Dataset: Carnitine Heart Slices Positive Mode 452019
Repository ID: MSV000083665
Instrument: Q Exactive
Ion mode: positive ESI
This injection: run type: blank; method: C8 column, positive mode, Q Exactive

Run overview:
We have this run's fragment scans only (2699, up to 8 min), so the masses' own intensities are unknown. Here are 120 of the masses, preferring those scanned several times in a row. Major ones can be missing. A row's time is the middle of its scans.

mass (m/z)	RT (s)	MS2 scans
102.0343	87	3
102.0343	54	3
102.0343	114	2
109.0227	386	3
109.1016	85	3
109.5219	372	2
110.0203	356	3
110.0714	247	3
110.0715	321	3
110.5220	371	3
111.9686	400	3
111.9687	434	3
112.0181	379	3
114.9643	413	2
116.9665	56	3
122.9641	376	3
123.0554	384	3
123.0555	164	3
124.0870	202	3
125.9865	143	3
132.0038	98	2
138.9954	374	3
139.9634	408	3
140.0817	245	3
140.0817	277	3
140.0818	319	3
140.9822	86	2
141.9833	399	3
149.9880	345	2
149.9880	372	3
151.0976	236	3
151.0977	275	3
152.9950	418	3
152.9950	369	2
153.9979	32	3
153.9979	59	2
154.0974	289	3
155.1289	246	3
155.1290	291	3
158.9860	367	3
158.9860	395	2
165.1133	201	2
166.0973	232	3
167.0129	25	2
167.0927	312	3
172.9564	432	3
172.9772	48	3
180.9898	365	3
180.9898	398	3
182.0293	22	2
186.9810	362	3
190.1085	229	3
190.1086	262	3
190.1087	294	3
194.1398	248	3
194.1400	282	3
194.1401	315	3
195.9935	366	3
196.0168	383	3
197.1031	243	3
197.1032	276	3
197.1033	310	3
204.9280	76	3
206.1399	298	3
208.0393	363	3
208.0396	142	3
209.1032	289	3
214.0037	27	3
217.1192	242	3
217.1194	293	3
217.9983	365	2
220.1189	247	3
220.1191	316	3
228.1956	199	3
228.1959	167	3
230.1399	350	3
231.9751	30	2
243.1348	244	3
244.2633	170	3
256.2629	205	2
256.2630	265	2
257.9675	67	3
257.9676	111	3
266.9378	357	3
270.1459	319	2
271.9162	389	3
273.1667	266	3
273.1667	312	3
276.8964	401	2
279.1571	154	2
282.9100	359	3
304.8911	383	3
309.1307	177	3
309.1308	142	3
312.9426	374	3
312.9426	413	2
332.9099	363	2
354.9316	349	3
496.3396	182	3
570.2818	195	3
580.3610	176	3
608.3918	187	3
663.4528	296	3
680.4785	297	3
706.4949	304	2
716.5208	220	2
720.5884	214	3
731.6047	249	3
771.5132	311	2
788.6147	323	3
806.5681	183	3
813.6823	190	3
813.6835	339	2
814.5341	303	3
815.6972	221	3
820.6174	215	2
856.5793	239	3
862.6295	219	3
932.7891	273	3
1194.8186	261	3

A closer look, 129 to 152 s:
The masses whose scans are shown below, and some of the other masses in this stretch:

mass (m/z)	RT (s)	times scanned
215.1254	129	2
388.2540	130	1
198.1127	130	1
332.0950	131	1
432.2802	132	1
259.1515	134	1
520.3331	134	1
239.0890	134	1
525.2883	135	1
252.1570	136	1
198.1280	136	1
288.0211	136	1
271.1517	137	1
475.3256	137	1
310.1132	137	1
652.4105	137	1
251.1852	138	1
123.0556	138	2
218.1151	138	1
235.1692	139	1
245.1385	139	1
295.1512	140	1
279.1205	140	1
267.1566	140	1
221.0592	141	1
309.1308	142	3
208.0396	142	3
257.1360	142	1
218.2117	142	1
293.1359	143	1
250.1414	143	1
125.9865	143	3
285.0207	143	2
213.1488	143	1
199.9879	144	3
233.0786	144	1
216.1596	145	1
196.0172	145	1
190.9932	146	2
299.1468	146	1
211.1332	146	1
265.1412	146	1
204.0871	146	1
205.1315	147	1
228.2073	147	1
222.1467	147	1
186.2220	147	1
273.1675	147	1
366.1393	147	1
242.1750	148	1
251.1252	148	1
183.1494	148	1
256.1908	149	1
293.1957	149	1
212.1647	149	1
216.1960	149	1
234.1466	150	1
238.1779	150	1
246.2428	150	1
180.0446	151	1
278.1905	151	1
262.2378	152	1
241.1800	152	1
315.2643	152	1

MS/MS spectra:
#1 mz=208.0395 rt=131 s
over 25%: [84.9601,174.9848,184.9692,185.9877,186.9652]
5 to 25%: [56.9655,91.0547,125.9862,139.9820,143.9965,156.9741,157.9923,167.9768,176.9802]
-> No annotation.

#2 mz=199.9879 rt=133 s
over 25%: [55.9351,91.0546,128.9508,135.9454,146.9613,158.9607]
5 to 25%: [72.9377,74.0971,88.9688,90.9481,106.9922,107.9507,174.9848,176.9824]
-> Reads as iron adduct ion (FeC5H8N2O3+).

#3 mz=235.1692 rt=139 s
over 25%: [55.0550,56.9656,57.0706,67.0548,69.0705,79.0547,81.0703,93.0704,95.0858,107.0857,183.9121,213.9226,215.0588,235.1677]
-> Low-mass fragments fit 107.0857 C8H11+, 95.0858 C7H11+, 93.0704 C7H9+, 81.0703 C6H9+, 79.0547 C6H7+, 69.0705 C5H9+, 67.0548 C5H7+, 57.0706 C4H9+, 55.0550 C4H7+.

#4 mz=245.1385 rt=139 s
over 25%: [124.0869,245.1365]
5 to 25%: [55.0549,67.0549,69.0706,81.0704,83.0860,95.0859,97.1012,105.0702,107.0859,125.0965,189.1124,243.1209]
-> Best ion formula, uncertain: C12H21O5+. This scan alone may not settle the call.
Assigned peaks: m/z 55.0549 C4H7+; m/z 67.0549 C5H7+; m/z 69.0706 C5H9+; m/z 81.0704 C6H9+; m/z 83.0860 C6H11+; m/z 95.0859 C7H11+; m/z 97.1012 C7H13+; m/z 105.0702 C8H9+; m/z 107.0859 C8H11+; m/z 125.0965 C8H13O+; m/z 189.1124 C9H17O4+; m/z 245.1365 C12H21O5+ (precursor)

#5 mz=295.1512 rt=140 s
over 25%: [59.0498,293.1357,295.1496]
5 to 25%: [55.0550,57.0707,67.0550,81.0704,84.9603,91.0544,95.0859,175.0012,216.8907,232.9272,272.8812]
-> Low-mass fragments fit 95.0859 C7H11+, 91.0544 C7H7+, 81.0704 C6H9+, 67.0550 C5H7+, 59.0498 C3H7O+, 57.0707 C4H9+, 55.0550 C4H7+. Commonly read as 91.0544 (benzyl or tropylium), though other structures fit.

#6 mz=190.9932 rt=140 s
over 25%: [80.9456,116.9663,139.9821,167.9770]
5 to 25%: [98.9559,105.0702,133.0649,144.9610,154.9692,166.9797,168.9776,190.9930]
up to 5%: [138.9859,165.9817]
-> Likely inorganic or metal-containing ion.

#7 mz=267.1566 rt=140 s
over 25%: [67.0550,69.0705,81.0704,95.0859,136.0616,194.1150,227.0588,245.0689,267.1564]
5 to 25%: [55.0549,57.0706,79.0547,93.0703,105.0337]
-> Best ion formula, uncertain: C13H24NaO4+.
Chance of each structure for C13H24O4 [M+Na]+: Brassylic acid, O=C(O)CCCCCCCCCCCC(=O)O: 0.12; 7-Megastigmene-3,5,6,9-tetraol, CC(O)C=CC1(O)C(C)(C)CC(O)CC1(C)O: 0.03; other: 0.85
Assigned peaks: m/z 55.0549 C4H7+; m/z 57.0706 C4H9+; m/z 67.0550 C5H7+; m/z 69.0705 C5H9+; m/z 79.0547 C6H7+; m/z 81.0704 C6H9+; m/z 93.0703 C7H9+; m/z 95.0859 C7H11+; m/z 105.0337 C7H5O+; m/z 267.1564 C13H24NaO4+ (precursor)

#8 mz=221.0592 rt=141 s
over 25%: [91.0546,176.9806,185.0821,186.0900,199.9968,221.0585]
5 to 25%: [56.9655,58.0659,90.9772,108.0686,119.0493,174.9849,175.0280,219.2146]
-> Composition C10H10ClN4+; not identified further. This scan alone may not settle the call.

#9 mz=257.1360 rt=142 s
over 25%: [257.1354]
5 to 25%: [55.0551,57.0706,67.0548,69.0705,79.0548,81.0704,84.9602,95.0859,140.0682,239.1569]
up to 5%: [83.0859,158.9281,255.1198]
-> Low-mass fragments fit 95.0859 C7H11+, 83.0859 C6H11+, 81.0704 C6H9+, 79.0548 C6H7+, 69.0705 C5H9+, 67.0548 C5H7+, 57.0706 C4H9+, 55.0551 C4H7+.

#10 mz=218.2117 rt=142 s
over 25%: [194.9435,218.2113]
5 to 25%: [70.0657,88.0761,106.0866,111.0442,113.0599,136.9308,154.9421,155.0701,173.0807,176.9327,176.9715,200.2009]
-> Composition C12H28NO2+; not identified further.

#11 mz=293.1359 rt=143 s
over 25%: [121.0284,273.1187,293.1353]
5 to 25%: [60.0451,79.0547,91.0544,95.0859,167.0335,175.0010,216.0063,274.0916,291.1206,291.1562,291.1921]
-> Best ion formula, uncertain: C14H22NaO5+. Another ion of the same compound would help confirm this.

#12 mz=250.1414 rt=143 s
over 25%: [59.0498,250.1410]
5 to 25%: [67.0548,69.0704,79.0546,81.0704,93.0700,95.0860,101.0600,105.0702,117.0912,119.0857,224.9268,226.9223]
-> Low-mass fragments fit 101.0600 C5H9O2+, 95.0860 C7H11+, 93.0700 C7H9+, 81.0704 C6H9+, 79.0546 C6H7+, 69.0704 C5H9+, 67.0548 C5H7+, 59.0498 C3H7O+.

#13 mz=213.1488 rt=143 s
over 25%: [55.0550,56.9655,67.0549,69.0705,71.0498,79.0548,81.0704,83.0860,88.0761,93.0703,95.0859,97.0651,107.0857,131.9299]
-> Low-mass fragments fit 107.0857 C8H11+, 97.0651 C6H9O+, 95.0859 C7H11+, 93.0703 C7H9+, 83.0860 C6H11+, 81.0704 C6H9+, 79.0548 C6H7+, 71.0498 C4H7O+, 69.0705 C5H9+, 67.0549 C5H7+, 55.0550 C4H7+.

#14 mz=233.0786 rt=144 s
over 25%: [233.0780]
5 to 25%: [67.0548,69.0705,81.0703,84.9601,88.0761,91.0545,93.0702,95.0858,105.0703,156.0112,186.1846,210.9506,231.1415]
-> Best ion formula, uncertain: C11H14NaO4+. This scan alone may not settle the call.

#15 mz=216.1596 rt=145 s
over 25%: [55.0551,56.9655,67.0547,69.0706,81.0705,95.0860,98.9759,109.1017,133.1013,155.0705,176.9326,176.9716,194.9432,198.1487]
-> Best ion formula, uncertain: C11H22NO3+.
Assigned peaks: m/z 55.0551 C4H7+; m/z 67.0547 C5H7+; m/z 69.0706 C5H9+; m/z 81.0705 C6H9+; m/z 95.0860 C7H11+; m/z 109.1017 C8H13+; m/z 133.1013 C10H13+; m/z 198.1487 C11H20NO2+

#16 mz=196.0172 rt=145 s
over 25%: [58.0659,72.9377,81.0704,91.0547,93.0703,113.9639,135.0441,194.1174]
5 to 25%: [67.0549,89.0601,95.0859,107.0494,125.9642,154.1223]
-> Low-mass fragments fit 107.0494 C7H7O+, 91.0547 C7H7+. Commonly read as 91.0547 (benzyl or tropylium), though other structures fit.

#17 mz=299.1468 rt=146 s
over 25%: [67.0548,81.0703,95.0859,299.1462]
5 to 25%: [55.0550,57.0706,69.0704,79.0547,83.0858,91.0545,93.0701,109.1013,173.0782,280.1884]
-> Low-mass fragments fit 109.1013 C8H13+, 95.0859 C7H11+, 93.0701 C7H9+, 91.0545 C7H7+, 83.0858 C6H11+, 81.0703 C6H9+, 79.0547 C6H7+, 69.0704 C5H9+, 67.0548 C5H7+, 57.0706 C4H9+, 55.0550 C4H7+. Commonly read as 91.0545 (benzyl or tropylium), though other structures fit.

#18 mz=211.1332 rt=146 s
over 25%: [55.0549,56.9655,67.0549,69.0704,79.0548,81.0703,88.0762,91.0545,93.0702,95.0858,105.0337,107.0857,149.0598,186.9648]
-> Low-mass fragments fit 107.0857 C8H11+, 95.0858 C7H11+, 93.0702 C7H9+, 91.0545 C7H7+, 88.0762 C4H10NO+, 81.0703 C6H9+, 79.0548 C6H7+, 69.0704 C5H9+, 67.0549 C5H7+, 55.0549 C4H7+. Commonly read as 91.0545 (benzyl or tropylium), though other structures fit.

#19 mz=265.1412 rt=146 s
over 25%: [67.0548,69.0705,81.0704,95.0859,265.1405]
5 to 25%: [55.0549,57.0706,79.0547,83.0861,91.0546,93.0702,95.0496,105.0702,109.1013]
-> Best ion formula, uncertain: C13H22NaO4+.
Assigned peaks: m/z 55.0549 C4H7+; m/z 57.0706 C4H9+; m/z 67.0548 C5H7+; m/z 69.0705 C5H9+; m/z 79.0547 C6H7+; m/z 81.0704 C6H9+; m/z 83.0861 C6H11+; m/z 91.0546 C7H7+; m/z 93.0702 C7H9+; m/z 95.0496 C6H7O+; m/z 95.0859 C7H11+; m/z 105.0702 C8H9+; m/z 109.1013 C8H13+; m/z 265.1405 C13H22NaO4+ (precursor)

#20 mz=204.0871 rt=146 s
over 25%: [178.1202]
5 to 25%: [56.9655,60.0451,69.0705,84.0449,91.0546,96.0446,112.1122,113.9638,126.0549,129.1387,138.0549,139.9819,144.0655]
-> Best ion formula, uncertain: C8H14NO5+. Some main peaks are unassigned, so the spectrum may be mixed.

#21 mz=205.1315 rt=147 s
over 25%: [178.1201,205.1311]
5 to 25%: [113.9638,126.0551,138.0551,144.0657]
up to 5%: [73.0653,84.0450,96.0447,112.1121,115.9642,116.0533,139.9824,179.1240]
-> Composition C10H18N2NaO+; not identified further. This scan alone may not settle the call.
Assigned peaks: m/z 73.0653 C4H9O+; m/z 84.0450 C4H6NO+; m/z 96.0447 C5H6NO+; m/z 112.1121 C7H14N+; m/z 178.1201 C9H17NNaO+; m/z 205.1311 C10H18N2NaO+ (precursor)

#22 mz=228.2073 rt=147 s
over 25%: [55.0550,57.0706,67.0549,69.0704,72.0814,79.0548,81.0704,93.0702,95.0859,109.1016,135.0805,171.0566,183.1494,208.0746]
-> Composition C12H26N3O+; not identified further. This scan alone may not settle the call.
Assigned peaks: m/z 55.0550 C4H7+; m/z 57.0706 C4H9+; m/z 67.0549 C5H7+; m/z 69.0704 C5H9+; m/z 72.0814 C4H10N+; m/z 79.0548 C6H7+; m/z 81.0704 C6H9+; m/z 93.0702 C7H9+; m/z 95.0859 C7H11+; m/z 109.1016 C8H13+; m/z 183.1494 C10H19N2O+

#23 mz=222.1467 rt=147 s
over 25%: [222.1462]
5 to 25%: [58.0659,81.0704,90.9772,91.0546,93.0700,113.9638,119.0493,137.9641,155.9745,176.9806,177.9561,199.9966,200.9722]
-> Best ion formula, uncertain: C11H21NNaO2+. Another ion of the same compound would help confirm this.

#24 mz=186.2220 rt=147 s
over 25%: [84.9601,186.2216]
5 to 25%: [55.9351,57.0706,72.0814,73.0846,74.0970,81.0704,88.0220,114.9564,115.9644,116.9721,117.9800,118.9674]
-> Best ion formula, uncertain: C12H28N+.

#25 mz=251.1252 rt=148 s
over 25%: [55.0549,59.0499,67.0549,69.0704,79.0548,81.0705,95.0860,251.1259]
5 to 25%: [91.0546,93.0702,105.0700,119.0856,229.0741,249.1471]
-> Ion C12H20NaO4+, likely [M+Na]+ of C12H20O4; structure open. Another ion of the same compound would help confirm this.
Assigned peaks: m/z 55.0549 C4H7+; m/z 59.0499 C3H7O+; m/z 67.0549 C5H7+; m/z 69.0704 C5H9+; m/z 79.0548 C6H7+; m/z 81.0705 C6H9+; m/z 91.0546 C7H7+; m/z 93.0702 C7H9+; m/z 95.0860 C7H11+; m/z 105.0700 C8H9+; m/z 119.0856 C9H11+; m/z 251.1259 C12H20NaO4+ (precursor)

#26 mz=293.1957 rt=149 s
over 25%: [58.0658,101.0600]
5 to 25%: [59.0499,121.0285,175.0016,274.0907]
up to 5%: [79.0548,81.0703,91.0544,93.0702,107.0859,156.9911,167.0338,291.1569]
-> Best ion formula, uncertain: C14H29O6+. This scan alone may not settle the call.

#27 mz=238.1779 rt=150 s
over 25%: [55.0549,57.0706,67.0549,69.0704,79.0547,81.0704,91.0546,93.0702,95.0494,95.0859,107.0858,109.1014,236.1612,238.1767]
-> Low-mass fragments fit 69.0704 C5H9+, 57.0706 C4H9+, 55.0549 C4H7+.

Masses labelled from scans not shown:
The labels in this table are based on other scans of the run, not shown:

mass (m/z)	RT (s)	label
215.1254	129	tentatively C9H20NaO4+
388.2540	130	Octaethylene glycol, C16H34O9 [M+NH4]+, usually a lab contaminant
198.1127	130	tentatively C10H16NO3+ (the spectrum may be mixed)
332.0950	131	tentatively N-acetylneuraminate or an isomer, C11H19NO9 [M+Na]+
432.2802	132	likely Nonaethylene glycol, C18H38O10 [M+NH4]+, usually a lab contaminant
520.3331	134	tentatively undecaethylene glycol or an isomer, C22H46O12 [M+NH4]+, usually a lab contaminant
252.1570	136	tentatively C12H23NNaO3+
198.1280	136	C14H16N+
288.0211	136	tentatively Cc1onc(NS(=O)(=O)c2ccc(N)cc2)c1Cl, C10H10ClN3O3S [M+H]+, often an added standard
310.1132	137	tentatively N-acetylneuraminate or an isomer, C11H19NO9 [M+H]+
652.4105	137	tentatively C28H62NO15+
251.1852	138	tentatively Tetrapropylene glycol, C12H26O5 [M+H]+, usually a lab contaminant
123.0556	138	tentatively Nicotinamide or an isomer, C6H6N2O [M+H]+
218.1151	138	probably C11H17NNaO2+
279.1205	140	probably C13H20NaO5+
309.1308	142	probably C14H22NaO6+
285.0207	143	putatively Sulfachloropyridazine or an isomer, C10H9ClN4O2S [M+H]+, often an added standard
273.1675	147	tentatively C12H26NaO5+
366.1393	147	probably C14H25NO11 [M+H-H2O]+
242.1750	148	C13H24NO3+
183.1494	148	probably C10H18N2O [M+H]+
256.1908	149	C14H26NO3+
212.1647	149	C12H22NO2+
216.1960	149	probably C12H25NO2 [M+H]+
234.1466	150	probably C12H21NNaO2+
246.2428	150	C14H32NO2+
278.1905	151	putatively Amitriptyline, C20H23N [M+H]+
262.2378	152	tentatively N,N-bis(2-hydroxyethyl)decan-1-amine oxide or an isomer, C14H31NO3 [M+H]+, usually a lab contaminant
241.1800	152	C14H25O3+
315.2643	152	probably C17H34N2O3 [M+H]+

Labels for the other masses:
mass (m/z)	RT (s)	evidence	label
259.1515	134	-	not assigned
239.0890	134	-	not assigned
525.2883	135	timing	probably [M+Na]+ of the molecule that gives 520.3331 (tentatively undecaethylene glycol or an isomer), usually a lab contaminant
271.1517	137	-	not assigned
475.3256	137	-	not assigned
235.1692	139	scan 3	not assigned
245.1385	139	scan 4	tentatively C12H21O5+
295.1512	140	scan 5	not assigned
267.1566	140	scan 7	tentatively C13H24NaO4+
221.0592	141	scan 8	probably C10H10ClN4+
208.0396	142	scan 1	not assigned
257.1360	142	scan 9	not assigned
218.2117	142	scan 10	probably C12H28NO2+
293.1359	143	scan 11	tentatively C14H22NaO5+
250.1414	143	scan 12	not assigned
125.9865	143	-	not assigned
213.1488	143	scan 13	not assigned
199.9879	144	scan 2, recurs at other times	probably an iron adduct ion (perhaps background, or a peak's tail)
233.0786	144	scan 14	tentatively C11H14NaO4+
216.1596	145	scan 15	tentatively C11H22NO3+
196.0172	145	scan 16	not assigned
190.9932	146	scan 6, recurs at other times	probably an inorganic or metal-containing ion (perhaps background, or a peak's tail)
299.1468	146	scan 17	not assigned
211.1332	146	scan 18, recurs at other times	not assigned (perhaps background, or a peak's tail)
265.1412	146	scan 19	tentatively C13H22NaO4+
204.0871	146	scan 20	tentatively C8H14NO5+ (the spectrum may be mixed)
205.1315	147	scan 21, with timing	probably [M+Na]+ of the molecule that gives 183.1494 (C10H18N2O)
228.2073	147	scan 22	probably C12H26N3O+
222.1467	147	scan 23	tentatively C11H21NNaO2+
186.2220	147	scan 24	tentatively C12H28N+
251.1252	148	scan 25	probably C12H20O4 [M+Na]+
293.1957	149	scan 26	tentatively C14H29O6+
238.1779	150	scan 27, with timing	probably [M+Na]+ of the molecule that gives 216.1960 (C12H25NO2)
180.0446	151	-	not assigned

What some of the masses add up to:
- At 134 s, 2 masses probably come from one molecule, tentatively undecaethylene glycol or an isomer (C22H46O12), usually a lab contaminant: 520.3331 [M+NH4]+ and 525.2883 [M+Na]+.
- At 148 s, 2 masses probably come from one molecule, C10H18N2O: 183.1494 [M+H]+ and 205.1315 [M+Na]+.
- At 149 s, 2 masses probably come from one molecule, C12H25NO2: 216.1960 [M+H]+ and 238.1779 [M+Na]+.